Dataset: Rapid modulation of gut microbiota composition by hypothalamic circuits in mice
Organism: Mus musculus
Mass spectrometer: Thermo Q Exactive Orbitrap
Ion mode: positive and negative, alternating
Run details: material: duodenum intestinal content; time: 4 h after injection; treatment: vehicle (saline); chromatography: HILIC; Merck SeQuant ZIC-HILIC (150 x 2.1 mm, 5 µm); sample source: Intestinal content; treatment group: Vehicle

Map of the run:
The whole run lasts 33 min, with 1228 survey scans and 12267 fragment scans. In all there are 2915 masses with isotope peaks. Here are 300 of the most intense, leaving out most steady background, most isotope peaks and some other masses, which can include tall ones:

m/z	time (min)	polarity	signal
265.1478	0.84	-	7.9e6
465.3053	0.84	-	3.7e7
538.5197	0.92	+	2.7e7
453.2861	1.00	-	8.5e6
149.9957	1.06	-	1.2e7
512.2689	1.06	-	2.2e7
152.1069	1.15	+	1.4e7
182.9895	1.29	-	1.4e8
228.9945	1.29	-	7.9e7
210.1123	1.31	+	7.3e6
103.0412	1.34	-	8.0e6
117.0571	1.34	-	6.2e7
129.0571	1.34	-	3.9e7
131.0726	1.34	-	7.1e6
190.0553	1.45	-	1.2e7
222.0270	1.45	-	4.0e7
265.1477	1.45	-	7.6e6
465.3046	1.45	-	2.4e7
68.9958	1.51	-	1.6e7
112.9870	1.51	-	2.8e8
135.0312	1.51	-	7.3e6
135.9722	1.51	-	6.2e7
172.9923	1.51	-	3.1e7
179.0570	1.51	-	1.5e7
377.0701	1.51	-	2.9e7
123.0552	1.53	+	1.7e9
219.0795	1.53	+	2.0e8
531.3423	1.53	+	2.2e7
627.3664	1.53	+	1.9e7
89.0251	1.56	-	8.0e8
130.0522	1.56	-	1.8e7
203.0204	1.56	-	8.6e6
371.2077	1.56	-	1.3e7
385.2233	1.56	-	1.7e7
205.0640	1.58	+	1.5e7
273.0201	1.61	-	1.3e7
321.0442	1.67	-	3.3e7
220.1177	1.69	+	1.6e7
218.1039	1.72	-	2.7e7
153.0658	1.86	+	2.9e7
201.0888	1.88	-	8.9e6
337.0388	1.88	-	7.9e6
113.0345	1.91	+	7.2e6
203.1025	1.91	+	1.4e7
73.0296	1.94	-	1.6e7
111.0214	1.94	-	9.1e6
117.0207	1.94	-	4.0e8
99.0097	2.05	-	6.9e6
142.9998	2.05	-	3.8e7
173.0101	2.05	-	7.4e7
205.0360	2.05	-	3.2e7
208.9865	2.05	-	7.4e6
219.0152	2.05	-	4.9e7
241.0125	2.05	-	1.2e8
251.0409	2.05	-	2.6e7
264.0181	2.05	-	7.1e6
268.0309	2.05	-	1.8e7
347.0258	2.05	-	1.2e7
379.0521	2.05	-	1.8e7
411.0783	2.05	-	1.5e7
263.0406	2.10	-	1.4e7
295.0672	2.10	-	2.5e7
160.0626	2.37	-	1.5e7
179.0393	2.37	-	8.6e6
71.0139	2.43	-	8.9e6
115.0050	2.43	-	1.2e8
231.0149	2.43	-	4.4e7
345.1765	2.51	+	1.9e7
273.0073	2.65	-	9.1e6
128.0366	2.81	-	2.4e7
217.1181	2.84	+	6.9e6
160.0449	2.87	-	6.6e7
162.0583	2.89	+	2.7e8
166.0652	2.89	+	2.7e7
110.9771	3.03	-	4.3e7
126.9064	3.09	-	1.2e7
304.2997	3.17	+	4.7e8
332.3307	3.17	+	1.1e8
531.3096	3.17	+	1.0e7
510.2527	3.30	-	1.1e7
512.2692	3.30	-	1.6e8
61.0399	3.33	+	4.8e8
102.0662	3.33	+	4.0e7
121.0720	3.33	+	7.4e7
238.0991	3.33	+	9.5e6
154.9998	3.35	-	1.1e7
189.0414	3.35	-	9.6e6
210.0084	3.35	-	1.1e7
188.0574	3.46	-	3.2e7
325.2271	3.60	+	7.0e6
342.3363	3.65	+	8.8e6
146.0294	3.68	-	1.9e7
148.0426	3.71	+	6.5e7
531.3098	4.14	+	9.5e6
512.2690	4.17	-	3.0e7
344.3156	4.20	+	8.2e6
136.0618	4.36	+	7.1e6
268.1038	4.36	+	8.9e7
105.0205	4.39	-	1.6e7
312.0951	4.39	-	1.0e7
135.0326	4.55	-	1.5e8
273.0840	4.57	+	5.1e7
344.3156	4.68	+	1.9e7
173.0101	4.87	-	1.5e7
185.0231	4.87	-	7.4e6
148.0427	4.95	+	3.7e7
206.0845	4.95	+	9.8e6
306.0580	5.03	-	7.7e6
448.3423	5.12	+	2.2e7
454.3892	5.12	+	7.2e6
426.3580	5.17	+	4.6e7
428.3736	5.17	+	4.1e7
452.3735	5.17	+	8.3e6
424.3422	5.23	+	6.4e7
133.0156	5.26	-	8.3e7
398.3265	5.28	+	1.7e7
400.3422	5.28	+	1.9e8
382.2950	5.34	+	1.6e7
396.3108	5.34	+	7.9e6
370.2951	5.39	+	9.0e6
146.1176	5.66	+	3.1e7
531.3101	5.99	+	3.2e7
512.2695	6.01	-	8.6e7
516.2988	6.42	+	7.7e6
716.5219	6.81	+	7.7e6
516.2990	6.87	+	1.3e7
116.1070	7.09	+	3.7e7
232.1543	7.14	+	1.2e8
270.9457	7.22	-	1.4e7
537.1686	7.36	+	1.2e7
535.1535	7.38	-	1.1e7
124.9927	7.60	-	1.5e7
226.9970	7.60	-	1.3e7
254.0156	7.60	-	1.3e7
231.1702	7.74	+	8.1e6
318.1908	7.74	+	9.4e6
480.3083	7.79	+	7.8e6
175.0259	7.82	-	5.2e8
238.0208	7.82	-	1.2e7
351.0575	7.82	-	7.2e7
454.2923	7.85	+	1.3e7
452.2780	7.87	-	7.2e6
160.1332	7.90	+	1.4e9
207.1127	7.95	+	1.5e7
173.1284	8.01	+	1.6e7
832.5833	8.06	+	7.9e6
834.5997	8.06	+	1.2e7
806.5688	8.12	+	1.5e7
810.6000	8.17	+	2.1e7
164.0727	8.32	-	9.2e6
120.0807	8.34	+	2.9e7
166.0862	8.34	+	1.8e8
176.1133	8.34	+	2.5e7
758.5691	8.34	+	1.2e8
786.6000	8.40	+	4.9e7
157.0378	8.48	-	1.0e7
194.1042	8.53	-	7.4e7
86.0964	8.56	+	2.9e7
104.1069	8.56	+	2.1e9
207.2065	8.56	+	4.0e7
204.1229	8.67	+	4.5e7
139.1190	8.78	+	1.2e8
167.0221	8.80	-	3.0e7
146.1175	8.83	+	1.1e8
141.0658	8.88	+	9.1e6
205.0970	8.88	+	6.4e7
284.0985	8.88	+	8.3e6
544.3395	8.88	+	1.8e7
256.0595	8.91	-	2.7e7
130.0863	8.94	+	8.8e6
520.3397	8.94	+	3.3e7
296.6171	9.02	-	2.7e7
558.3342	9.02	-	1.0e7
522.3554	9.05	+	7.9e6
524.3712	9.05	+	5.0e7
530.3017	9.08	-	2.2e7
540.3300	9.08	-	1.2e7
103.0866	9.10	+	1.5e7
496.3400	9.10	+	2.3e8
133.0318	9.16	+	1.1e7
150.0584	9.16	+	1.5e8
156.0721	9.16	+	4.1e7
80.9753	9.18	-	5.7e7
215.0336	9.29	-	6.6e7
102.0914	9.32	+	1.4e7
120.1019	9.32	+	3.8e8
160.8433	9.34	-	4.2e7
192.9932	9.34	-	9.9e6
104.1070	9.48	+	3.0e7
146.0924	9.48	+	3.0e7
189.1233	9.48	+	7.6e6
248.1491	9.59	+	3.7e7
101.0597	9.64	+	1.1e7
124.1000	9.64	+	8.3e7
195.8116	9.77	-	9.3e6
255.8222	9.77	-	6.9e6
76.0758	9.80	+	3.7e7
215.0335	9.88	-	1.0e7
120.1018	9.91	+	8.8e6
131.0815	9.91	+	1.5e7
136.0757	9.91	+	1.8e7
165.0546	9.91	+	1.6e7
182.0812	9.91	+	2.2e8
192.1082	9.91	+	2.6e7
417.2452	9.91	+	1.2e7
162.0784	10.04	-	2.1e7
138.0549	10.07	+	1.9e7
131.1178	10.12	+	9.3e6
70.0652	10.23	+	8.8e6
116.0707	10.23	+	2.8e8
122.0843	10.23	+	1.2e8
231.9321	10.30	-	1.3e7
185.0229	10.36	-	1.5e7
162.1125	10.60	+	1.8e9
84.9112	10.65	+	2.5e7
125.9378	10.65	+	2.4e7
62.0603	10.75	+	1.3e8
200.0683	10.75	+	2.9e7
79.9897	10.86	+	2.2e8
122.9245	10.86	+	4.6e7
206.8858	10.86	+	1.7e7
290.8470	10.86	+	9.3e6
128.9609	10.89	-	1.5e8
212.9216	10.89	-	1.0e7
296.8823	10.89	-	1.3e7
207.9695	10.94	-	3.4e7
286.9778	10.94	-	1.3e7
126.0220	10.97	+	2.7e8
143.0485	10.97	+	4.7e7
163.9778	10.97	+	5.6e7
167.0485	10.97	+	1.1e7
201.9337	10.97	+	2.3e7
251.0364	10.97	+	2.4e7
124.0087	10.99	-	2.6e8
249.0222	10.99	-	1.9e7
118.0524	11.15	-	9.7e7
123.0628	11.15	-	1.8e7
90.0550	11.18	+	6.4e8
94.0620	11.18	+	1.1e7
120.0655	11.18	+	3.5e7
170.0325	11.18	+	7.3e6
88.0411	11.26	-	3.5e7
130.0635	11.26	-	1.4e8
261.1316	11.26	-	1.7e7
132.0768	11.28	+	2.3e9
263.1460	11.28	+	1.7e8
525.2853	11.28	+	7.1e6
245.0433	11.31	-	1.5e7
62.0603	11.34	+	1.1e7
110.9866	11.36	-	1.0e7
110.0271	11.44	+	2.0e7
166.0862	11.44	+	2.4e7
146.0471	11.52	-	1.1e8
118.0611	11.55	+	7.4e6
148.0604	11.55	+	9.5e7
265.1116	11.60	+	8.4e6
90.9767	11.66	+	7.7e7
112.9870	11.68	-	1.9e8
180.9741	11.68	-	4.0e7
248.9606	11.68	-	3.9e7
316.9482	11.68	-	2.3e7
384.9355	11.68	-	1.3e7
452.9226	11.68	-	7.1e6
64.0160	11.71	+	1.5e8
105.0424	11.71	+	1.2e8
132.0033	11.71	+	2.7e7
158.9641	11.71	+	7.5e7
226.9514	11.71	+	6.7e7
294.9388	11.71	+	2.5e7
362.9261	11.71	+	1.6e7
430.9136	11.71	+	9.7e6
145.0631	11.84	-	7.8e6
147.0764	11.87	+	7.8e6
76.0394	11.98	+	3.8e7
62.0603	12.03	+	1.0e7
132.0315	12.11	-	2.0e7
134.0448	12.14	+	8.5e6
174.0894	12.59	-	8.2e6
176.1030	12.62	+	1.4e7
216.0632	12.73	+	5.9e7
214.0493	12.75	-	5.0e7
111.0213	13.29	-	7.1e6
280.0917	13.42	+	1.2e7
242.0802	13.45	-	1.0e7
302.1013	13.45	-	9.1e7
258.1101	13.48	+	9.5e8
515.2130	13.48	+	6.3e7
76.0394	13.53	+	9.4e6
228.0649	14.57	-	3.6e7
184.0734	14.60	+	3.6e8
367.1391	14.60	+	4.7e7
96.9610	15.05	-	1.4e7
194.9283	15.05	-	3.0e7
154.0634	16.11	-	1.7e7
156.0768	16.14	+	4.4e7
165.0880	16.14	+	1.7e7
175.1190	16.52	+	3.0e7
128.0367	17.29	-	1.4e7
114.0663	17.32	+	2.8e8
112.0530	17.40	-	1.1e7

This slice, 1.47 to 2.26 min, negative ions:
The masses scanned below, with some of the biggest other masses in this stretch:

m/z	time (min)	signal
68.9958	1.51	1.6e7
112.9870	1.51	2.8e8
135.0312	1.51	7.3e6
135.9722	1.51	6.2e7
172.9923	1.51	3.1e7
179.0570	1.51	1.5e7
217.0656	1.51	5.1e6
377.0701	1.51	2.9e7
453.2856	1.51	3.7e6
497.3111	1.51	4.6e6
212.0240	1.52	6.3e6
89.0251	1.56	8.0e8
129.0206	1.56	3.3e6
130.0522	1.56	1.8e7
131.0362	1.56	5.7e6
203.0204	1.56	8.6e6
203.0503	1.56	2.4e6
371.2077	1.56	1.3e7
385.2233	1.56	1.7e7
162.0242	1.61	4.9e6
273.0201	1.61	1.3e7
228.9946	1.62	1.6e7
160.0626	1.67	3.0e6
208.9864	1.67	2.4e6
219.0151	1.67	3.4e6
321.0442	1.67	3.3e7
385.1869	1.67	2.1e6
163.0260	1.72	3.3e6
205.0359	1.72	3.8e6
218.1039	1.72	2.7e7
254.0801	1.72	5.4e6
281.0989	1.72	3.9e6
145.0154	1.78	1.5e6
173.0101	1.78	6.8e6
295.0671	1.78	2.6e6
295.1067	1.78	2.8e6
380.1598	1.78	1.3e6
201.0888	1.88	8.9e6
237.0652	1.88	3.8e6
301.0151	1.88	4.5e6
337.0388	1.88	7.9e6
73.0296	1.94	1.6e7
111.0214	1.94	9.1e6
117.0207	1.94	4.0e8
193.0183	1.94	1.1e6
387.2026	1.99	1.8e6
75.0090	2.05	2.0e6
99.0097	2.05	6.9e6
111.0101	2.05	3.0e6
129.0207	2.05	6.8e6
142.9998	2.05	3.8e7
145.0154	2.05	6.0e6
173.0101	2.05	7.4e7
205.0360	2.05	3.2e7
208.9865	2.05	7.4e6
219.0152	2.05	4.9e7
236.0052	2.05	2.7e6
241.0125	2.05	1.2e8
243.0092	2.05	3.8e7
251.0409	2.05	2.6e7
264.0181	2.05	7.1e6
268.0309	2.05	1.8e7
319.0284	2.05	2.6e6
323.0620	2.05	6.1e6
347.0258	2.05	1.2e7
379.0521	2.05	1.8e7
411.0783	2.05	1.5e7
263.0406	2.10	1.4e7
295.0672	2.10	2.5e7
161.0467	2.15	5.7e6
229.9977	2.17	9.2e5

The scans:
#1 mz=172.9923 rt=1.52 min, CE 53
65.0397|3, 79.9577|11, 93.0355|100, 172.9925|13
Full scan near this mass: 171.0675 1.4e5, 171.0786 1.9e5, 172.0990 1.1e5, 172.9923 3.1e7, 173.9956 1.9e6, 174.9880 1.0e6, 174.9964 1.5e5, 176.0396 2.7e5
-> Mass differences fit SO3 to 93.0355. Likely formula C6H6O4S ([M-H]-, ion C6H5O4S-). Confidence 0.87.
Possible structures for C6H6O4S [M-H]- (probability):
  O-phenolsulfonic acid, O=S(=O)(O)c1ccccc1O, p=0.20
  Phenylsulfate, O=S(=O)(O)Oc1ccccc1, p=0.18
  Phenolsulfonic acid, O=S(=O)(O)c1ccc(O)cc1, p=0.09
  m-Phenolsulfonic acid, O=S(=O)(O)c1cccc(O)c1, p=0.09
  4-oxocyclohexa-1,5-diene-1-sulfonic acid, O=C1C=CC(S(=O)(=O)O)=CC1, p=0.08
  something else, p=0.36

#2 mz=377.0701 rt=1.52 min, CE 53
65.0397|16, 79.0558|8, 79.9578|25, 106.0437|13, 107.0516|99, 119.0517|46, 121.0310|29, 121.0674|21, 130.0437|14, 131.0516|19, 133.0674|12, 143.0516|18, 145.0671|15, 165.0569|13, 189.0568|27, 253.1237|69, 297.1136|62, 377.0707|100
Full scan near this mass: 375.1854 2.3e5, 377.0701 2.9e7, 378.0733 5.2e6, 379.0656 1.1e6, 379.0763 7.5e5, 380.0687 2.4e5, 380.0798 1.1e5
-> Mass differences fit SO3 to 297.1136. Fragments: 297.1136 C18H17O4-, 253.1237 C17H17O2-, 189.0568 C11H9O3-. Likely formula C18H18O7S ([M-H]-, ion C18H17O7S-).

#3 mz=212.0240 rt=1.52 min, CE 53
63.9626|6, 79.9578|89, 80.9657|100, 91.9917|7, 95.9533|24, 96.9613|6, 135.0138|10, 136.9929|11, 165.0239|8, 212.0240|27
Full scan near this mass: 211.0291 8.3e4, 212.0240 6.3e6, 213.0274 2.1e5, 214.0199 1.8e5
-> Likely inorganic or metal-containing ion. Confidence 0.80.

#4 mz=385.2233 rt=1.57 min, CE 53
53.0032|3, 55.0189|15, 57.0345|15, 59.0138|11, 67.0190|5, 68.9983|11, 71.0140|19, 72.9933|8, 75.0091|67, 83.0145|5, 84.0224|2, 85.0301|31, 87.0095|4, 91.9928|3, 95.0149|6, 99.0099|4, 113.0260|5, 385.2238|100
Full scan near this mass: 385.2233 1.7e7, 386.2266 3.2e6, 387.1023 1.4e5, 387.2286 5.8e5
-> Peaks explained: 85.0301 C4H5O2-, 75.0091 C2H3O3-, 71.0140 C3H3O2-, 57.0345 C3H5O-. Best ion formula, uncertain: C20H33O7-. Confidence 0.67.

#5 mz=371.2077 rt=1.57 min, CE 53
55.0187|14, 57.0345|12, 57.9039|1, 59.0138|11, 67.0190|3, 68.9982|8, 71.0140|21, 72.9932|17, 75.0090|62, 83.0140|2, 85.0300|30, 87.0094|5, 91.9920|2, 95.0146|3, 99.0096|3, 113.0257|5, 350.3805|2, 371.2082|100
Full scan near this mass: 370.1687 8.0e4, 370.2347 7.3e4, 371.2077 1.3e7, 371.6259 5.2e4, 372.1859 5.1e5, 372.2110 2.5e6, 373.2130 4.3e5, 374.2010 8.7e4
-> Assigned ions: 85.0300 C4H5O2-, 75.0090 C2H3O3-. Best ion formula, uncertain: C19H31O7-. Confidence 0.70.

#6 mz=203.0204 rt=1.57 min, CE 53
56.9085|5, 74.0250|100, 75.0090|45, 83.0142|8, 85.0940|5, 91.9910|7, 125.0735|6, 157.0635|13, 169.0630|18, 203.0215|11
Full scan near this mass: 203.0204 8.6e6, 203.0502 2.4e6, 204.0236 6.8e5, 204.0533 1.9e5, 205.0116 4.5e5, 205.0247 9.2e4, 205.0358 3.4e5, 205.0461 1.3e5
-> Low-mass fragments fit 83.0142 C4H3O2-, 75.0090 C2H3O3-. No formula scored well. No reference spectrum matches.

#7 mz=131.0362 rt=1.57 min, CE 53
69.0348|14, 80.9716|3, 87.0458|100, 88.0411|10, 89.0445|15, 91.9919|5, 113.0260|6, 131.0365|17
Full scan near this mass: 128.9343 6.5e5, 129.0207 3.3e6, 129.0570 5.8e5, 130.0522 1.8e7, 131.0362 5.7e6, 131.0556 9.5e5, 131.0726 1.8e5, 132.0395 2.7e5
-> Mass differences fit CO2 to 87.0458. Low-mass fragments fit 69.0348 C4H5O-. No formula scored well. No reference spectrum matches.

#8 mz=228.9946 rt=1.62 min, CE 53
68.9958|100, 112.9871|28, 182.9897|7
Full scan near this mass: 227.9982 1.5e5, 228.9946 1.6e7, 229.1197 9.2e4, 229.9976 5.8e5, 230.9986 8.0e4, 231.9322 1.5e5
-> Fragments: 182.9897 C3HF6O2-, 68.9958 CF3-. Best ion formula, uncertain: C4H3F6O4-. Confidence 0.84.

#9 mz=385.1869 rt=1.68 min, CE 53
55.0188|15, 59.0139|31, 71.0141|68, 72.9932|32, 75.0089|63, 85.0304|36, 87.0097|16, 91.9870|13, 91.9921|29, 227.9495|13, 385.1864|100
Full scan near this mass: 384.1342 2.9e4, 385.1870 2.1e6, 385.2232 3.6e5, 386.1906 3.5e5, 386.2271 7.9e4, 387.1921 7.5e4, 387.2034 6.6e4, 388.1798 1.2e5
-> Peaks explained: 87.0097 C3H3O3-, 85.0304 C4H5O2-, 75.0089 C2H3O3-, 72.9932 C2HO3-, 71.0141 C3H3O2-, 59.0139 C2H3O2-. Likely formula C19H30O8 ([M-H]-, ion C19H29O8-). Confidence 0.94.

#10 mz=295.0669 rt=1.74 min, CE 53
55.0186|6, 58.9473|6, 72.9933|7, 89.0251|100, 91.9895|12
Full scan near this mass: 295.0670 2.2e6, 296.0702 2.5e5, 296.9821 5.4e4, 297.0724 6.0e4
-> Fragments: 89.0251 C3H5O3-, 72.9933 C2HO3-. Composition C10H15O10-; not identified further. Confidence 0.95.

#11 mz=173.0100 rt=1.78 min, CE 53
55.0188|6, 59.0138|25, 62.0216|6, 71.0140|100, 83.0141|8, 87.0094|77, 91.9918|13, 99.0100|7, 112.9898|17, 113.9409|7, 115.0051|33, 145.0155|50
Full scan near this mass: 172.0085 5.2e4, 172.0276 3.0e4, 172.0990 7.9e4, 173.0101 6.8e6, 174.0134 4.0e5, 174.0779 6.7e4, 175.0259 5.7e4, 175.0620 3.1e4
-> Fragment formulas: 87.0094 C3H3O3-, 71.0140 C3H3O2-. Composition C6H5O6-; not identified further. Confidence 0.90.

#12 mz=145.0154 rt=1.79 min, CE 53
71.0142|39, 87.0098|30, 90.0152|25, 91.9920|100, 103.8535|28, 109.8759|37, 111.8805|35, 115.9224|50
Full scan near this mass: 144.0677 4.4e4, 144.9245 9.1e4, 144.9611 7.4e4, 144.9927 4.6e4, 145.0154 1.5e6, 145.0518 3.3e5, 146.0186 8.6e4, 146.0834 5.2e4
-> Mass differences fit C2H2O3 to 71.0142. Low-mass fragments fit 71.0142 C3H3O2-. No formula scored well. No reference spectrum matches.

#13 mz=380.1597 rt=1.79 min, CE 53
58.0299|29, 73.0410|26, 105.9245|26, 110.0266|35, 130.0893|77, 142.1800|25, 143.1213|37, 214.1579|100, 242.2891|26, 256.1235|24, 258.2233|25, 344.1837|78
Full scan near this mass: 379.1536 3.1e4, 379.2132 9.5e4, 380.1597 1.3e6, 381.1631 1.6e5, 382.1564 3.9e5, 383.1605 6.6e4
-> Mass differences fit HCl to 344.1837. Low-mass fragments fit 73.0410 C2H5N2O-, 58.0299 C2H4NO-. No formula scored well. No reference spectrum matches.

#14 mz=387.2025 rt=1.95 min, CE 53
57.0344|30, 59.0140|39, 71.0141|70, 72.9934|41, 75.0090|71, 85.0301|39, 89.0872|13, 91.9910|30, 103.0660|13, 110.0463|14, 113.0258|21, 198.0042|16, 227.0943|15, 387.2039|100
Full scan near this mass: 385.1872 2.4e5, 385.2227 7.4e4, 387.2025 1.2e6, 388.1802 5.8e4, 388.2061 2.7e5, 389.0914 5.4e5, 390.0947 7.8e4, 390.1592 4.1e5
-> Fragment formulas: 75.0090 C2H3O3-, 72.9934 C2HO3-, 71.0141 C3H3O2-. Likely formula C19H32O8 ([M-H]-, ion C19H31O8-). Confidence 0.87.

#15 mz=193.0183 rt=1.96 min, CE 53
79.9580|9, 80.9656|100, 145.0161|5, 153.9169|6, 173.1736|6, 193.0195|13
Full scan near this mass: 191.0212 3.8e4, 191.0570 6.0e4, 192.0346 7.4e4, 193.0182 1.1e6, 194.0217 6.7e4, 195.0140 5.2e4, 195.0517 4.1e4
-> Likely inorganic or metal-containing ion. Confidence 0.65.

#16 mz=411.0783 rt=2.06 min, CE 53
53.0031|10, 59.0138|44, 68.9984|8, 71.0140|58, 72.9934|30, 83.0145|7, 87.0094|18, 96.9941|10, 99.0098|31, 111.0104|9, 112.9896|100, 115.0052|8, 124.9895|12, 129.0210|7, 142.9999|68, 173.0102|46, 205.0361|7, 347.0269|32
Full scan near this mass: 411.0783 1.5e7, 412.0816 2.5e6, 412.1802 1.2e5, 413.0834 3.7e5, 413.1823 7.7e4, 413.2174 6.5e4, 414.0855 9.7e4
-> Fragments: 347.0269 C12H11O12-, 173.0102 C6H5O6-, 99.0098 C4H3O3-, 72.9934 C2HO3-, 71.0140 C3H3O2-, 59.0138 C2H3O2-. Best ion formula, uncertain: C14H19O14-. Confidence 0.75.

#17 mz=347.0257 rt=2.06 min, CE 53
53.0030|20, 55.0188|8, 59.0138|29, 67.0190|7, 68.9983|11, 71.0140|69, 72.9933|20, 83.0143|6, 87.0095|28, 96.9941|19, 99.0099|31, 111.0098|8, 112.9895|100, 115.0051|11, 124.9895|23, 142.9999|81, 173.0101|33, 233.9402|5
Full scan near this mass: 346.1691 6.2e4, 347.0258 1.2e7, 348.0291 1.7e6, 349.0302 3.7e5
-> Comes out with scan 16, whose fragments include this mass, so it may be a piece broken off in the ion source. Going by this scan only: Assigned product ions: 173.0101 C6H5O6-, 99.0099 C4H3O3-, 71.0140 C3H3O2-, 59.0138 C2H3O2-. Best ion formula, uncertain: C12H11O12-. Confidence 0.66.

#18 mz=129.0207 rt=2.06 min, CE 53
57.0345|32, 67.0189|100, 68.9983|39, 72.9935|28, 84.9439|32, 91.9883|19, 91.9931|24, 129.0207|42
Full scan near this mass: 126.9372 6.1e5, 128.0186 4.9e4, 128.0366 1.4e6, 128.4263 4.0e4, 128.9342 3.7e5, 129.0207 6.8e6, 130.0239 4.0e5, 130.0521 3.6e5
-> Low-mass fragments fit 72.9935 C2HO3-, 67.0189 C4H3O-, 57.0345 C3H5O-. No formula scored well. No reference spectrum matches.

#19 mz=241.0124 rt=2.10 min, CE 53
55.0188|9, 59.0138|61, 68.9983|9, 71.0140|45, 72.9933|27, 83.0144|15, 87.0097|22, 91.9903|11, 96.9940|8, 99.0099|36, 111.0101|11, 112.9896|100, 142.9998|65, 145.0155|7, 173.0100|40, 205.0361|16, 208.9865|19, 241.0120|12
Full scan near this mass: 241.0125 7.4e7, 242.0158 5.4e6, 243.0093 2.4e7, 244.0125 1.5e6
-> Mass differences fit CH4O to 208.9865, HCl to 205.0361. Best ion formula, uncertain: C7H10ClO7-. This ion alone may not settle the call. Confidence 0.63.

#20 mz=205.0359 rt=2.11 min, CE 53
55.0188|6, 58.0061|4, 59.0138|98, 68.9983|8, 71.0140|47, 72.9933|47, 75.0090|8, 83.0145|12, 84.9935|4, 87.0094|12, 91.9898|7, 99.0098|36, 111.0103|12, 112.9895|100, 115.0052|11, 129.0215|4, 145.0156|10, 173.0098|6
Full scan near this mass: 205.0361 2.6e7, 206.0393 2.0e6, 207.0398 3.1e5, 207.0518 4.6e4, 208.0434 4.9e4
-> Elutes with scan 19, and together they fit one molecule, C7H10O7, as [M+Cl]- there and [M-H]- here. That would make the ion C7H9O7-.

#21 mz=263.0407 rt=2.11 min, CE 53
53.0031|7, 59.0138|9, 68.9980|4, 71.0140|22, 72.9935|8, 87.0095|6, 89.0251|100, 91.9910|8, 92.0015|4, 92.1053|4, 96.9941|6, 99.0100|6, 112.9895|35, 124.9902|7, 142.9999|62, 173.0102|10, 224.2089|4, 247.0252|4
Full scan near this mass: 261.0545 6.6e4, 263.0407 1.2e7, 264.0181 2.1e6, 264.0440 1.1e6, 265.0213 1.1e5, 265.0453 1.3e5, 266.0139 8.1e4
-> Assigned product ions: 173.0102 C6H5O6-, 89.0251 C3H5O3-, 71.0140 C3H3O2-, 59.0138 C2H3O2-. Composition C9H11O9-; not identified further. Confidence 0.96.
Possible structures for C9H12O9 [M-H]- (probability):
  CC(O)C(=O)OC(O)(CO)C1OC(=O)C(O)=C1O, p=0.07
  CC(O)C(=O)OC1(CO)OC(=O)C(CO)OC1=O, p=0.07
  something else, p=0.86

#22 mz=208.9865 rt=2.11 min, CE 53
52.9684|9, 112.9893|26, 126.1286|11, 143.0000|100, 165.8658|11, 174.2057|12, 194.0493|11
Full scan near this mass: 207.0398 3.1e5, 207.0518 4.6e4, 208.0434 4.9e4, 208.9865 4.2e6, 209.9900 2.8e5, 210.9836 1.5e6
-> Comes out with scan 19, whose fragments include this mass, so it may be a piece broken off in the ion source. From this scan alone: Best ion formula, uncertain: C6H6ClO6-. This ion alone may not settle the call.

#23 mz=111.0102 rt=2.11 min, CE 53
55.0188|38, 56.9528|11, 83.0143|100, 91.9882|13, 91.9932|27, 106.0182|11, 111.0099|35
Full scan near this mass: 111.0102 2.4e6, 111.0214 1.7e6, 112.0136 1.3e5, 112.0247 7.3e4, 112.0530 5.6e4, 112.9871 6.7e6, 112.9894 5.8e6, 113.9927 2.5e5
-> Mass differences fit CO to 83.0143. Low-mass fragments fit 83.0143 C4H3O2-, 55.0188 C3H3O-. No formula scored well. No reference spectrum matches.

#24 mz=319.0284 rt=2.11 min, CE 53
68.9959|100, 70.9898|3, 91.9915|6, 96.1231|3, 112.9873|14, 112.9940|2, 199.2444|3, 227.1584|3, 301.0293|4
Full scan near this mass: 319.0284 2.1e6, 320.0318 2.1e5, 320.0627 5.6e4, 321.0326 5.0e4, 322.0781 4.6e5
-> Comes out with scan 20, and together they fit one molecule, C7H10O7, as [M-H]- there and [M+CF3COO]- here. That would make the ion C9H10F3O9-.

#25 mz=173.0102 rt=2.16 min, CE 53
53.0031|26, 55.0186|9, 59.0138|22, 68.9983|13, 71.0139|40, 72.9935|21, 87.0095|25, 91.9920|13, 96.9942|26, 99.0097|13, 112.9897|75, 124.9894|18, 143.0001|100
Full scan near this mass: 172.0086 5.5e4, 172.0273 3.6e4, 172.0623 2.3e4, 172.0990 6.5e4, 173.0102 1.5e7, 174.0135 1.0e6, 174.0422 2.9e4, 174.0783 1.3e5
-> Appears at about the same time as scan 19, which has this ion among its fragments, so it may be a piece formed before the scan. Going by this scan only: Mass differences fit CH2O to 143.0001, C2H4O2 to 112.9897, C2H2O3 to 99.0097, C3H2O3 to 87.0095. Fragment formulas: 96.9942 C4HO3-, 87.0095 C3H3O3-, 71.0139 C3H3O2-, 53.0031 C3HO-. Composition C6H5O6-; not identified further.

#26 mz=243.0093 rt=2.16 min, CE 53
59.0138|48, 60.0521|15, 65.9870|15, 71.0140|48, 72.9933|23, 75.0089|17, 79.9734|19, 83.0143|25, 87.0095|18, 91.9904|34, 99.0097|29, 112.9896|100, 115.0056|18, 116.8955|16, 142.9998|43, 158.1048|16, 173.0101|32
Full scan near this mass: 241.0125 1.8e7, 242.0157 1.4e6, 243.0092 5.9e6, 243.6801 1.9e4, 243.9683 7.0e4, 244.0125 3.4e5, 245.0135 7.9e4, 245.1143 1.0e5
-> Low-mass fragments fit 83.0143 C4H3O2-, 75.0089 C2H3O3-, 72.9933 C2HO3-, 71.0140 C3H3O2-, 59.0138 C2H3O2-. No formula scored well. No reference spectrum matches.

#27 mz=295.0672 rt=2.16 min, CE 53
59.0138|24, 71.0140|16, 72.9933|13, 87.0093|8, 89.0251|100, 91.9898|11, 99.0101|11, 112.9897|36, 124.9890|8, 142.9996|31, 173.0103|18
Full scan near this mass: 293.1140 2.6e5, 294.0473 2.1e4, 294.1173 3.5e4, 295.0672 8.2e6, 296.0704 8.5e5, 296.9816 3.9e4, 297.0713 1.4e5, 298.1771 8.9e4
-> Fragments: 173.0103 C6H5O6-, 142.9996 C5H3O5-, 89.0251 C3H5O3-, 59.0138 C2H3O2-. Likely formula C10H16O10 ([M-H]-, ion C10H15O10-). Confidence 0.86.

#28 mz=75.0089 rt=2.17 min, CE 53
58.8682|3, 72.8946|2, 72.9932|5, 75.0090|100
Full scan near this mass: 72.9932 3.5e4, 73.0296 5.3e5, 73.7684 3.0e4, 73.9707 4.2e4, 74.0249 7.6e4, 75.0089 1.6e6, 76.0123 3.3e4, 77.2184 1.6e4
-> This mass peaks at the same time as that of scan 14, which has this ion among its fragments, so it may be a piece broken off in the ion source. Without that clue: Composition C2H3O3-; not identified further. This scan alone may not settle the call.

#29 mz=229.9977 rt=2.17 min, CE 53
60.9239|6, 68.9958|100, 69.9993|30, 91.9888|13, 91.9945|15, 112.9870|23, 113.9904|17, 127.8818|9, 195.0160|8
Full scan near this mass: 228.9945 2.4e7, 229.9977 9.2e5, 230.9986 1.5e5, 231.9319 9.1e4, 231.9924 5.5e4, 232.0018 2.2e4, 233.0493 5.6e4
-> Best ion formula, uncertain: C4H3F6O4-. What was isolated is the M+1 isotope of that ion. Confidence 0.64.

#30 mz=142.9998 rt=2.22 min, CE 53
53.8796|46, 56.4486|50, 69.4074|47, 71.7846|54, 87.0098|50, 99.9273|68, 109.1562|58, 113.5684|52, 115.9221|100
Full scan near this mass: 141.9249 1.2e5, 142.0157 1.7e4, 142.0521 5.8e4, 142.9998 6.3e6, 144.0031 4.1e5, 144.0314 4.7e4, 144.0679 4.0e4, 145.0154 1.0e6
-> Elutes with scan 27, which has this ion among its fragments, so it may be a piece formed before the scan. Without that clue: Likely inorganic or metal-containing ion. Confidence 0.80.

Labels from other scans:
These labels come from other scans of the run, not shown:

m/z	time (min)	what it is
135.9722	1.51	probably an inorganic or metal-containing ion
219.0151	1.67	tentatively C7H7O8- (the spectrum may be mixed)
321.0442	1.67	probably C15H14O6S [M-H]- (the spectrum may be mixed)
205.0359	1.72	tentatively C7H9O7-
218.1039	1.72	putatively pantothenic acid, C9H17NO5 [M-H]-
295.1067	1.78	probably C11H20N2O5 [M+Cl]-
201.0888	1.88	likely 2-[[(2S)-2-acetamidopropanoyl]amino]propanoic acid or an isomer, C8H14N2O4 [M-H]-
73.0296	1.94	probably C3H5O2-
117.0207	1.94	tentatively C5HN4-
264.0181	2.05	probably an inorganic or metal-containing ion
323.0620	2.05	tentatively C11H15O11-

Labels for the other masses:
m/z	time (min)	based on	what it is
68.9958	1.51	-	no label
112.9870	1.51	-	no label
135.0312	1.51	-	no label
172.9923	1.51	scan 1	probably C6H6O4S [M-H]-
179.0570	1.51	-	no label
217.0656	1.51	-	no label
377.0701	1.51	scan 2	probably C18H18O7S [M-H]-
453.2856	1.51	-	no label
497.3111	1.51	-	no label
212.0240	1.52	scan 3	probably an inorganic or metal-containing ion
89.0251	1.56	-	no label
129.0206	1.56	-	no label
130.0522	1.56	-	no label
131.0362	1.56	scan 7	no label
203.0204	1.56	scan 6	no label
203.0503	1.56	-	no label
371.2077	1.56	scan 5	tentatively C19H31O7-
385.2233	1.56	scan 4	tentatively C20H33O7-
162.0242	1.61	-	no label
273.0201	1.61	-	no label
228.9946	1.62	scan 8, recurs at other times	tentatively C4H3F6O4- (perhaps background, or a peak's tail)
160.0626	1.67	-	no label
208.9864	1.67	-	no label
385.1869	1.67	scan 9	probably C19H30O8 [M-H]-
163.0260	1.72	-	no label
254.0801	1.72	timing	probably [M+Cl]- of the molecule that gives 218.1039 (putatively pantothenic acid)
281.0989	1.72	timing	probably [M+NO3]- of the molecule that gives 218.1039 (putatively pantothenic acid)
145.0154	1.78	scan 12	no label
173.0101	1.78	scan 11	C6H5O6-
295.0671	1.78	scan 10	C10H15O10-
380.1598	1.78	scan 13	no label
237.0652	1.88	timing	probably [M+Cl]- of the molecule that gives 201.0888 (C8H14N2O4)
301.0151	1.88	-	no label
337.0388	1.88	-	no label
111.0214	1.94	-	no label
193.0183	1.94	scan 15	probably an inorganic or metal-containing ion
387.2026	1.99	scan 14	probably C19H32O8 [M-H]-
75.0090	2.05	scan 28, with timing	C2H3O3-, probably an in-source fragment of the molecule that gives 387.2026 (C19H32O8)
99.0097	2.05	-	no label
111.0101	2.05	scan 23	no label
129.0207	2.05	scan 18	no label
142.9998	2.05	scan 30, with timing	probably an in-source fragment of the molecule that gives 295.0672 (C10H16O10)
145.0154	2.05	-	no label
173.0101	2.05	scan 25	probably C6H5O6-, which with 219.0152, 208.9865 and 236.0052 fits [M-H]- of C6H6O6
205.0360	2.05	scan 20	probably C7H10O7 [M-H]-
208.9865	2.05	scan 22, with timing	probably [M+Cl]- of the molecule that gives 173.0101 (C6H6O6)
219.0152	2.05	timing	probably [M+HCOO]- of the molecule that gives 173.0101 (C6H6O6)
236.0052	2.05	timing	probably [M+NO3]- of the molecule that gives 173.0101 (C6H6O6)
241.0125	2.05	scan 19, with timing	probably [M+Cl]- of the molecule that gives 205.0360 (C7H10O7)
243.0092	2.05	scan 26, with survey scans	probably an isotope peak of 241.0125
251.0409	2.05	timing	probably [M+HCOO]- of the molecule that gives 205.0360 (C7H10O7)
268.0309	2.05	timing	probably [M+NO3]- of the molecule that gives 205.0360 (C7H10O7)
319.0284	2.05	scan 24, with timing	probably [M+CF3COO]- of the molecule that gives 205.0360 (C7H10O7)
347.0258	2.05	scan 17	tentatively C12H11O12-
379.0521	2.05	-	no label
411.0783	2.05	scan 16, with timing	probably [2M-H]- of the molecule that gives 205.0360 (C7H10O7)
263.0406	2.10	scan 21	C9H11O9-
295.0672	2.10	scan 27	probably C10H16O10 [M-H]-
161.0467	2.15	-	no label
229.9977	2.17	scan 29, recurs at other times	perhaps an isotope peak of C4H3F6O4- (perhaps background, or a peak's tail)

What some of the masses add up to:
- At 1.72 min, 3 masses probably come from one molecule, putatively pantothenic acid (C9H17NO5): 218.1039 [M-H]-, 254.0801 [M+Cl]- and 281.0989 [M+NO3]-.
- At 1.88 min, 2 masses probably come from one molecule, likely 2-[[(2S)-2-acetamidopropanoyl]amino]propanoic acid or an isomer (C8H14N2O4): 201.0888 [M-H]- and 237.0652 [M+Cl]-.
- At 1.99 min, 2 masses probably come from one molecule, C19H32O8: 387.2026 [M-H]- and 75.0090 fragment.
- At 2.05 min, 6 masses probably come from one molecule, C7H10O7: 205.0360 [M-H]-, 251.0409 [M+HCOO]-, 241.0125 [M+Cl]-, 268.0309 [M+NO3]-, 319.0284 [M+CF3COO]- and 411.0783 [2M-H]-.
- At 2.05 min, 4 masses probably come from one molecule, C6H6O6: 173.0101 [M-H]-, 219.0152 [M+HCOO]-, 208.9865 [M+Cl]- and 236.0052 [M+NO3]-.
- At 2.10 min, 2 masses probably come from one molecule, C10H16O10: 295.0672 [M-H]- and 142.9998 fragment.